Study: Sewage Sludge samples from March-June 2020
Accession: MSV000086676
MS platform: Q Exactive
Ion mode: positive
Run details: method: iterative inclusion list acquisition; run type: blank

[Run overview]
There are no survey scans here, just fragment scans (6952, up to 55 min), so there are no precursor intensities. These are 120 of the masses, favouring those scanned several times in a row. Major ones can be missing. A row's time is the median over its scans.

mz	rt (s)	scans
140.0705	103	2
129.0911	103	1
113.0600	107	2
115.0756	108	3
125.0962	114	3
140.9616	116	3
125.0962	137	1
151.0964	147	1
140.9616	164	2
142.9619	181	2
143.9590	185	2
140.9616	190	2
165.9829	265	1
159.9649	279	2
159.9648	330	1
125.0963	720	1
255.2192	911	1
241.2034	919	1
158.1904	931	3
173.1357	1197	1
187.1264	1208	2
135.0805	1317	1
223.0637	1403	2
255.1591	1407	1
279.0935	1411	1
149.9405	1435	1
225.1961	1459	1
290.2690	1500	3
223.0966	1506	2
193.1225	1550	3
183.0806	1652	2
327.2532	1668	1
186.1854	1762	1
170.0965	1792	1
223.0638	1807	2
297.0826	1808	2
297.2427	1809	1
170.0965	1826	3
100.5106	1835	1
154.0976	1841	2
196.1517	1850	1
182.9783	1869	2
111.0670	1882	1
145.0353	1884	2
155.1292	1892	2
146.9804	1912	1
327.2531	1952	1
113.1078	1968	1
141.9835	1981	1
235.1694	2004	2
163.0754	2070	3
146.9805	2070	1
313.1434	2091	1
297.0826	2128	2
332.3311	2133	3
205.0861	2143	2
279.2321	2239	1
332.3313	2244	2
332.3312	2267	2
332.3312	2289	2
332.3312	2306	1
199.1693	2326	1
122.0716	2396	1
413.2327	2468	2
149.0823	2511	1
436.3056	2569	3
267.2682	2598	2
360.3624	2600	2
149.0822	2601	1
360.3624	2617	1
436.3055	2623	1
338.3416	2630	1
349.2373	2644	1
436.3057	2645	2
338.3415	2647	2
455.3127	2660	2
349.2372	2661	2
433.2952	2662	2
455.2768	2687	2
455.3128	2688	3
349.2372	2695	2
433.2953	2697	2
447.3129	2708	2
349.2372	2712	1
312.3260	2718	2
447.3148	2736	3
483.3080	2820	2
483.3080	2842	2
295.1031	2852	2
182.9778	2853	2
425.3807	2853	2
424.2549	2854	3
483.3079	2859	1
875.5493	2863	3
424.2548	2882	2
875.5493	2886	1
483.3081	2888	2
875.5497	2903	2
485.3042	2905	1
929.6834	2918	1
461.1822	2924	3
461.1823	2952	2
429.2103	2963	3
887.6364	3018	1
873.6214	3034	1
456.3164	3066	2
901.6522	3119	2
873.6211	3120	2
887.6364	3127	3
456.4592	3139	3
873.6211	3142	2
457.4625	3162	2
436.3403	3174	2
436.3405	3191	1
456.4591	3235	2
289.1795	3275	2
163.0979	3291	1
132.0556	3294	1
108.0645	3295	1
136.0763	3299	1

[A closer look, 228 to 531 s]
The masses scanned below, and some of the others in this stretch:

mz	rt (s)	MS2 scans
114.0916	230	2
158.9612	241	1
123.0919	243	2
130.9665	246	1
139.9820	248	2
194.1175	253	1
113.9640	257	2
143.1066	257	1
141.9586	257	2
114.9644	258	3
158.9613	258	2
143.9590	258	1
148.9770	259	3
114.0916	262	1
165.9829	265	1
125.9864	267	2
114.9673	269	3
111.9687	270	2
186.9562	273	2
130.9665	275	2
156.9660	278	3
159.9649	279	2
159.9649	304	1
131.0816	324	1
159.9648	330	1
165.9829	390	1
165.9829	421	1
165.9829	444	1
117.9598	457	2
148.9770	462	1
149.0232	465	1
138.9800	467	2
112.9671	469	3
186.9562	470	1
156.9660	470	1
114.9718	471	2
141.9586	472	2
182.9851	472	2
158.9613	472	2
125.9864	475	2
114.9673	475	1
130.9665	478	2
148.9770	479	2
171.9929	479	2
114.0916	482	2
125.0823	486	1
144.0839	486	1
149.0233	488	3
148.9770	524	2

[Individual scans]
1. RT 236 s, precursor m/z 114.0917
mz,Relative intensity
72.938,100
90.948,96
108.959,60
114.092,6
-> Best ion formula, uncertain: C6H12NO+. Some main peaks are unassigned, so the spectrum may be mixed.

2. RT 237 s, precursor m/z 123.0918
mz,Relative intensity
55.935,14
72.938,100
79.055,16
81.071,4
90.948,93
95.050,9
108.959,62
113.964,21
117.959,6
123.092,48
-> Best ion formula, uncertain: C7H11N2+. The call may need more than this one scan. Some main peaks are unassigned, so the spectrum may be mixed.

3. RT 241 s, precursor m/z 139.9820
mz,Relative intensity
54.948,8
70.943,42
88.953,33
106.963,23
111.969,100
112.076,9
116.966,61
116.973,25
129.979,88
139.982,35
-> Likely inorganic or metal-containing ion. Confidence 0.80.

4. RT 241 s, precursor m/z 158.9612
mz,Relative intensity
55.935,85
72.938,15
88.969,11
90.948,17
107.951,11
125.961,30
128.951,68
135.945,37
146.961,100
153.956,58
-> Likely inorganic or metal-containing ion. Confidence 0.80.

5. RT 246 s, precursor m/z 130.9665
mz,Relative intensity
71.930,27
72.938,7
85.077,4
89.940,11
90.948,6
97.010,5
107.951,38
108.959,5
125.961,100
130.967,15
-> Likely inorganic or metal-containing ion. Confidence 0.80.

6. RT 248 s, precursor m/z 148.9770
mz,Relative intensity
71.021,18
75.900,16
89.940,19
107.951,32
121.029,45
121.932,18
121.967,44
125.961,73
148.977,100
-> Likely inorganic or metal-containing ion. Confidence 0.65.

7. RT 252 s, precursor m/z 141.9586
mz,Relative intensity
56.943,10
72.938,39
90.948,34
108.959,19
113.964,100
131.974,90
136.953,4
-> Likely inorganic or metal-containing ion. Confidence 0.80.

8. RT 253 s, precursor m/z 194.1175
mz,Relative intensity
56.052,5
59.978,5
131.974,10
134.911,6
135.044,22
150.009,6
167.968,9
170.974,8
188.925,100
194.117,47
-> Best ion formula, uncertain: C11H16NO2+. The call may need more than this one scan. Some main peaks are unassigned, so the spectrum may be mixed.

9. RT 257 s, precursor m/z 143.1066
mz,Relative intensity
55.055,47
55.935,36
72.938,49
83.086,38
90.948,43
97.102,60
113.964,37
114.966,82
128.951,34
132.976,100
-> C8H15O2+; most likely C8H14O2 as [M+H]+. No structure assigned. Some main peaks are unassigned, so the spectrum may be mixed.

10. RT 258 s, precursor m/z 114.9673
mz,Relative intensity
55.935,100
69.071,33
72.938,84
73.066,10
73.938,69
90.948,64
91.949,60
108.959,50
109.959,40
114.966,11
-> Likely inorganic or metal-containing ion. Confidence 0.80.

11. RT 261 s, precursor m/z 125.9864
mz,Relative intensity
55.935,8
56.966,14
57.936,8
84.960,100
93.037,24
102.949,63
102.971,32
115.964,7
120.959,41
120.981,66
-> Likely inorganic or metal-containing ion. Confidence 0.80.

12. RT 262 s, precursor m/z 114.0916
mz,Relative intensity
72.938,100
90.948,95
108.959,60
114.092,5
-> Best ion formula, uncertain: C6H12NO+. Some main peaks are unassigned, so the spectrum may be mixed.

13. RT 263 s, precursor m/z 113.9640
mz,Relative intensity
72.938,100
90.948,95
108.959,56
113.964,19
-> Probably not a sample metabolite as such: iron adduct ion, FeC2H4NO+. Confidence 0.97.

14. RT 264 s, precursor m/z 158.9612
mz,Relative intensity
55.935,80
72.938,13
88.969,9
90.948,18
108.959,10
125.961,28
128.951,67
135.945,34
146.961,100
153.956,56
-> Likely inorganic or metal-containing ion. Confidence 0.80.

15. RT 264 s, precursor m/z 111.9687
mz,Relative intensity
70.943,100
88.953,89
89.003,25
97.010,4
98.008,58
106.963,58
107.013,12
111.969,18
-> Likely inorganic or metal-containing ion. Confidence 0.80.

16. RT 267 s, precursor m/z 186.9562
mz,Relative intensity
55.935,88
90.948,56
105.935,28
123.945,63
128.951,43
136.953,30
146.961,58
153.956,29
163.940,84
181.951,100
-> Likely inorganic or metal-containing ion. Confidence 0.80.

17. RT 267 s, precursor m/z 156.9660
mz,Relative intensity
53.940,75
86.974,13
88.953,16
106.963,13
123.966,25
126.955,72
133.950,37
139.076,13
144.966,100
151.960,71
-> Likely inorganic or metal-containing ion. Confidence 0.80.

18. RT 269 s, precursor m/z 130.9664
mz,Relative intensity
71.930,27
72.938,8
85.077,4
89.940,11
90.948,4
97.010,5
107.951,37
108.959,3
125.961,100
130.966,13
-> Likely inorganic or metal-containing ion. Confidence 0.80.

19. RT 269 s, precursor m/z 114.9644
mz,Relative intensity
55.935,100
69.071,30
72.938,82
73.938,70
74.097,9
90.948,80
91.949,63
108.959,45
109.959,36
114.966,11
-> Likely inorganic or metal-containing ion. Confidence 0.80.

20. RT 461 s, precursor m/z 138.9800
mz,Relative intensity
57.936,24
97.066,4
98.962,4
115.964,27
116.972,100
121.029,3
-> Likely inorganic or metal-containing ion. Confidence 0.80.

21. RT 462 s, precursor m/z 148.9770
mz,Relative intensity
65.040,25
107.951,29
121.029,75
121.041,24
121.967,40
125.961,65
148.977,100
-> Likely inorganic or metal-containing ion. A better scan would help confirm this. Confidence 0.78.

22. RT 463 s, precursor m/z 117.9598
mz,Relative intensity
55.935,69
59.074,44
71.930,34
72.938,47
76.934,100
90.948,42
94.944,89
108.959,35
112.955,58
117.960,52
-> Likely inorganic or metal-containing ion. Confidence 0.80.

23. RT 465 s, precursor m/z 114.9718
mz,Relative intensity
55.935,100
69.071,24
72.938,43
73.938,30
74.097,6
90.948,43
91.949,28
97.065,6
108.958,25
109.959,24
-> Likely inorganic or metal-containing ion. Confidence 0.80.

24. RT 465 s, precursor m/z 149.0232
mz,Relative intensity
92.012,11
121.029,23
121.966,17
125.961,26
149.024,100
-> Best ion formula, uncertain: C8H5O3+.

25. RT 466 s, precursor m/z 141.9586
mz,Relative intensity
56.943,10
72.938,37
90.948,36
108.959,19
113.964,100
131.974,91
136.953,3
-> Likely inorganic or metal-containing ion. Confidence 0.80.

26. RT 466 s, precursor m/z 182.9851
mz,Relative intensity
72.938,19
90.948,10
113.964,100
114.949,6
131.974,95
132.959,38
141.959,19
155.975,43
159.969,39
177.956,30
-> Likely inorganic or metal-containing ion. Confidence 0.80.

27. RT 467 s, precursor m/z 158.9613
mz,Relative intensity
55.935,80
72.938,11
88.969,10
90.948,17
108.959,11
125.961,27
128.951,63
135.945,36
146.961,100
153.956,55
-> Likely salt cluster ion. Confidence 0.80.

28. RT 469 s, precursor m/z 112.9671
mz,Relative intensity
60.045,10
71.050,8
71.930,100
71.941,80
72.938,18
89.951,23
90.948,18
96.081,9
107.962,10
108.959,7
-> Likely inorganic or metal-containing ion. Confidence 0.80.

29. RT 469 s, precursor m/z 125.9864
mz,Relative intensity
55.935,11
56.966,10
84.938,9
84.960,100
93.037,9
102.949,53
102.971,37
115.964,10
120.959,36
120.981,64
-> Likely inorganic or metal-containing ion. Confidence 0.80.

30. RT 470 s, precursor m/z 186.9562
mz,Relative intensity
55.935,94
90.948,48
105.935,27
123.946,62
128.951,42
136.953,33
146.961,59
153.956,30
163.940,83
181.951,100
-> Likely inorganic or metal-containing ion. Confidence 0.80.

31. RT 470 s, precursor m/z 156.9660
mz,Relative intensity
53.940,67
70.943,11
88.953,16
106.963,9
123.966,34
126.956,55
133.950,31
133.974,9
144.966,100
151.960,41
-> Likely inorganic or metal-containing ion. Confidence 0.80.

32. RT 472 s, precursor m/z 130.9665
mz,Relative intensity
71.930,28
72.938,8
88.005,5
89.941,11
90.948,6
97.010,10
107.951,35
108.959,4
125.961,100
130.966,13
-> Likely inorganic or metal-containing ion. Confidence 0.80.

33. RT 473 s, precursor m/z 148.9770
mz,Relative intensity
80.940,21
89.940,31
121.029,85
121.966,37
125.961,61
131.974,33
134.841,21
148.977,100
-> Likely inorganic or metal-containing ion. Confidence 0.65.

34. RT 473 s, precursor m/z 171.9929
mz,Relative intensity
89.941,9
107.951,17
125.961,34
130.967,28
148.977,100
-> Likely inorganic or metal-containing ion. Confidence 0.80.

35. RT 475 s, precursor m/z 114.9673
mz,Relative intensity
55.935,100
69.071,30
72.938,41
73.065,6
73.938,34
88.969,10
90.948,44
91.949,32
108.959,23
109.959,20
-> Likely inorganic or metal-containing ion. Confidence 0.80.

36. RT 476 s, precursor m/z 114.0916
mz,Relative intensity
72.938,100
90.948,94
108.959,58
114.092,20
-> Best ion formula, uncertain: C6H12NO+. Some main peaks are unassigned, so the spectrum may be mixed.

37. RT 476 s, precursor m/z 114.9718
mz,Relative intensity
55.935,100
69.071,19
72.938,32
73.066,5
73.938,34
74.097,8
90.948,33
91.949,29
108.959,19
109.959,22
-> Likely inorganic or metal-containing ion. Confidence 0.80.

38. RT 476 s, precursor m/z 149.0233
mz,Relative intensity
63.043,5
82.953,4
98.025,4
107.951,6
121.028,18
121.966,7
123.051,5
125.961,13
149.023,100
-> Best ion formula, uncertain: C8H5O3+.

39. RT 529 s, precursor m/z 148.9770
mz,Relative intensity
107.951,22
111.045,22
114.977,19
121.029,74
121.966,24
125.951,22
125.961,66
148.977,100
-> Likely inorganic or metal-containing ion. Confidence 0.80.

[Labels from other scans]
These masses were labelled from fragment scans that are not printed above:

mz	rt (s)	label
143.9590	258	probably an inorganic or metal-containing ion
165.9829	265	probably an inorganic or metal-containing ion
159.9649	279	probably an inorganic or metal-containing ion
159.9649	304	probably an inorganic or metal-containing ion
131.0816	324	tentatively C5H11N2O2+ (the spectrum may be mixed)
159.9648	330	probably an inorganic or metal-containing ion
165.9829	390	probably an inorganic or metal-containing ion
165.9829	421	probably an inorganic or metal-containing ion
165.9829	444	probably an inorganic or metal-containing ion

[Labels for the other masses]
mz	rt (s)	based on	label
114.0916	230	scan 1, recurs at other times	tentatively C6H12NO+ (the spectrum may be mixed) (perhaps background, or a peak's tail)
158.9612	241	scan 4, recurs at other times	probably an inorganic or metal-containing ion (perhaps background, or a peak's tail)
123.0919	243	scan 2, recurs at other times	tentatively C7H11N2+ (the spectrum may be mixed) (perhaps background, or a peak's tail)
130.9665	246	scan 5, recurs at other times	probably an inorganic or metal-containing ion (perhaps background, or a peak's tail)
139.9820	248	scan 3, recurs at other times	probably an inorganic or metal-containing ion (perhaps background, or a peak's tail)
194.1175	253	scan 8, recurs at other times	tentatively C11H16NO2+ (the spectrum may be mixed) (perhaps background, or a peak's tail)
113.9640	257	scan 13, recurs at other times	probably an iron adduct ion (perhaps background, or a peak's tail)
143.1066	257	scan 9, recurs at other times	probably C8H14O2 [M+H]+ (the spectrum may be mixed) (perhaps background, or a peak's tail)
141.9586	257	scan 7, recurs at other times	probably an inorganic or metal-containing ion (perhaps background, or a peak's tail)
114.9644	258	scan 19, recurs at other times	probably an inorganic or metal-containing ion (perhaps background, or a peak's tail)
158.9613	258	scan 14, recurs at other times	probably an inorganic or metal-containing ion (perhaps background, or a peak's tail)
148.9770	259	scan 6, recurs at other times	probably an inorganic or metal-containing ion (perhaps background, or a peak's tail)
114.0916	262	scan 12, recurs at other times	tentatively C6H12NO+ (the spectrum may be mixed) (perhaps background, or a peak's tail)
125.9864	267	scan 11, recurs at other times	probably an inorganic or metal-containing ion (perhaps background, or a peak's tail)
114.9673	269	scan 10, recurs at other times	probably an inorganic or metal-containing ion (perhaps background, or a peak's tail)
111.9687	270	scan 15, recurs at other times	probably an inorganic or metal-containing ion (perhaps background, or a peak's tail)
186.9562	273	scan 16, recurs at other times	probably an inorganic or metal-containing ion (perhaps background, or a peak's tail)
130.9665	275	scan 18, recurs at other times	probably an inorganic or metal-containing ion (perhaps background, or a peak's tail)
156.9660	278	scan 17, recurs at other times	probably an inorganic or metal-containing ion (perhaps background, or a peak's tail)
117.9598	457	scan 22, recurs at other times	probably an inorganic or metal-containing ion (perhaps background, or a peak's tail)
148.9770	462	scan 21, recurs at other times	probably an inorganic or metal-containing ion (perhaps background, or a peak's tail)
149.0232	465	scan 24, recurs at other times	tentatively C8H5O3+ (perhaps background, or a peak's tail)
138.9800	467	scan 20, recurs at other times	probably an inorganic or metal-containing ion (perhaps background, or a peak's tail)
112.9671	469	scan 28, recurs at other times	probably an inorganic or metal-containing ion (perhaps background, or a peak's tail)
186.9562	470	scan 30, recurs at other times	probably an inorganic or metal-containing ion (perhaps background, or a peak's tail)
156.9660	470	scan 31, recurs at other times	probably an inorganic or metal-containing ion (perhaps background, or a peak's tail)
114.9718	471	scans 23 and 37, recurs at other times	probably an inorganic or metal-containing ion (perhaps background, or a peak's tail)
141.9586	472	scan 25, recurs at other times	probably an inorganic or metal-containing ion (perhaps background, or a peak's tail)
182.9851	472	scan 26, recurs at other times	probably an inorganic or metal-containing ion (perhaps background, or a peak's tail)
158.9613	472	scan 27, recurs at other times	probably a salt cluster ion (perhaps background, or a peak's tail)
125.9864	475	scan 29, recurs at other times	probably an inorganic or metal-containing ion (perhaps background, or a peak's tail)
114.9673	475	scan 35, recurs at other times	probably an inorganic or metal-containing ion (perhaps background, or a peak's tail)
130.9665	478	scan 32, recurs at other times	probably an inorganic or metal-containing ion (perhaps background, or a peak's tail)
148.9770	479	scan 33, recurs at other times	probably an inorganic or metal-containing ion (perhaps background, or a peak's tail)
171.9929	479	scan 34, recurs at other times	probably an inorganic or metal-containing ion (perhaps background, or a peak's tail)
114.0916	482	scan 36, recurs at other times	tentatively C6H12NO+ (the spectrum may be mixed) (perhaps background, or a peak's tail)
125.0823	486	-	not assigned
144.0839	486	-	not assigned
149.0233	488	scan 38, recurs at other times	tentatively C8H5O3+ (perhaps background, or a peak's tail)
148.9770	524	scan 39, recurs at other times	probably an inorganic or metal-containing ion (perhaps background, or a peak's tail)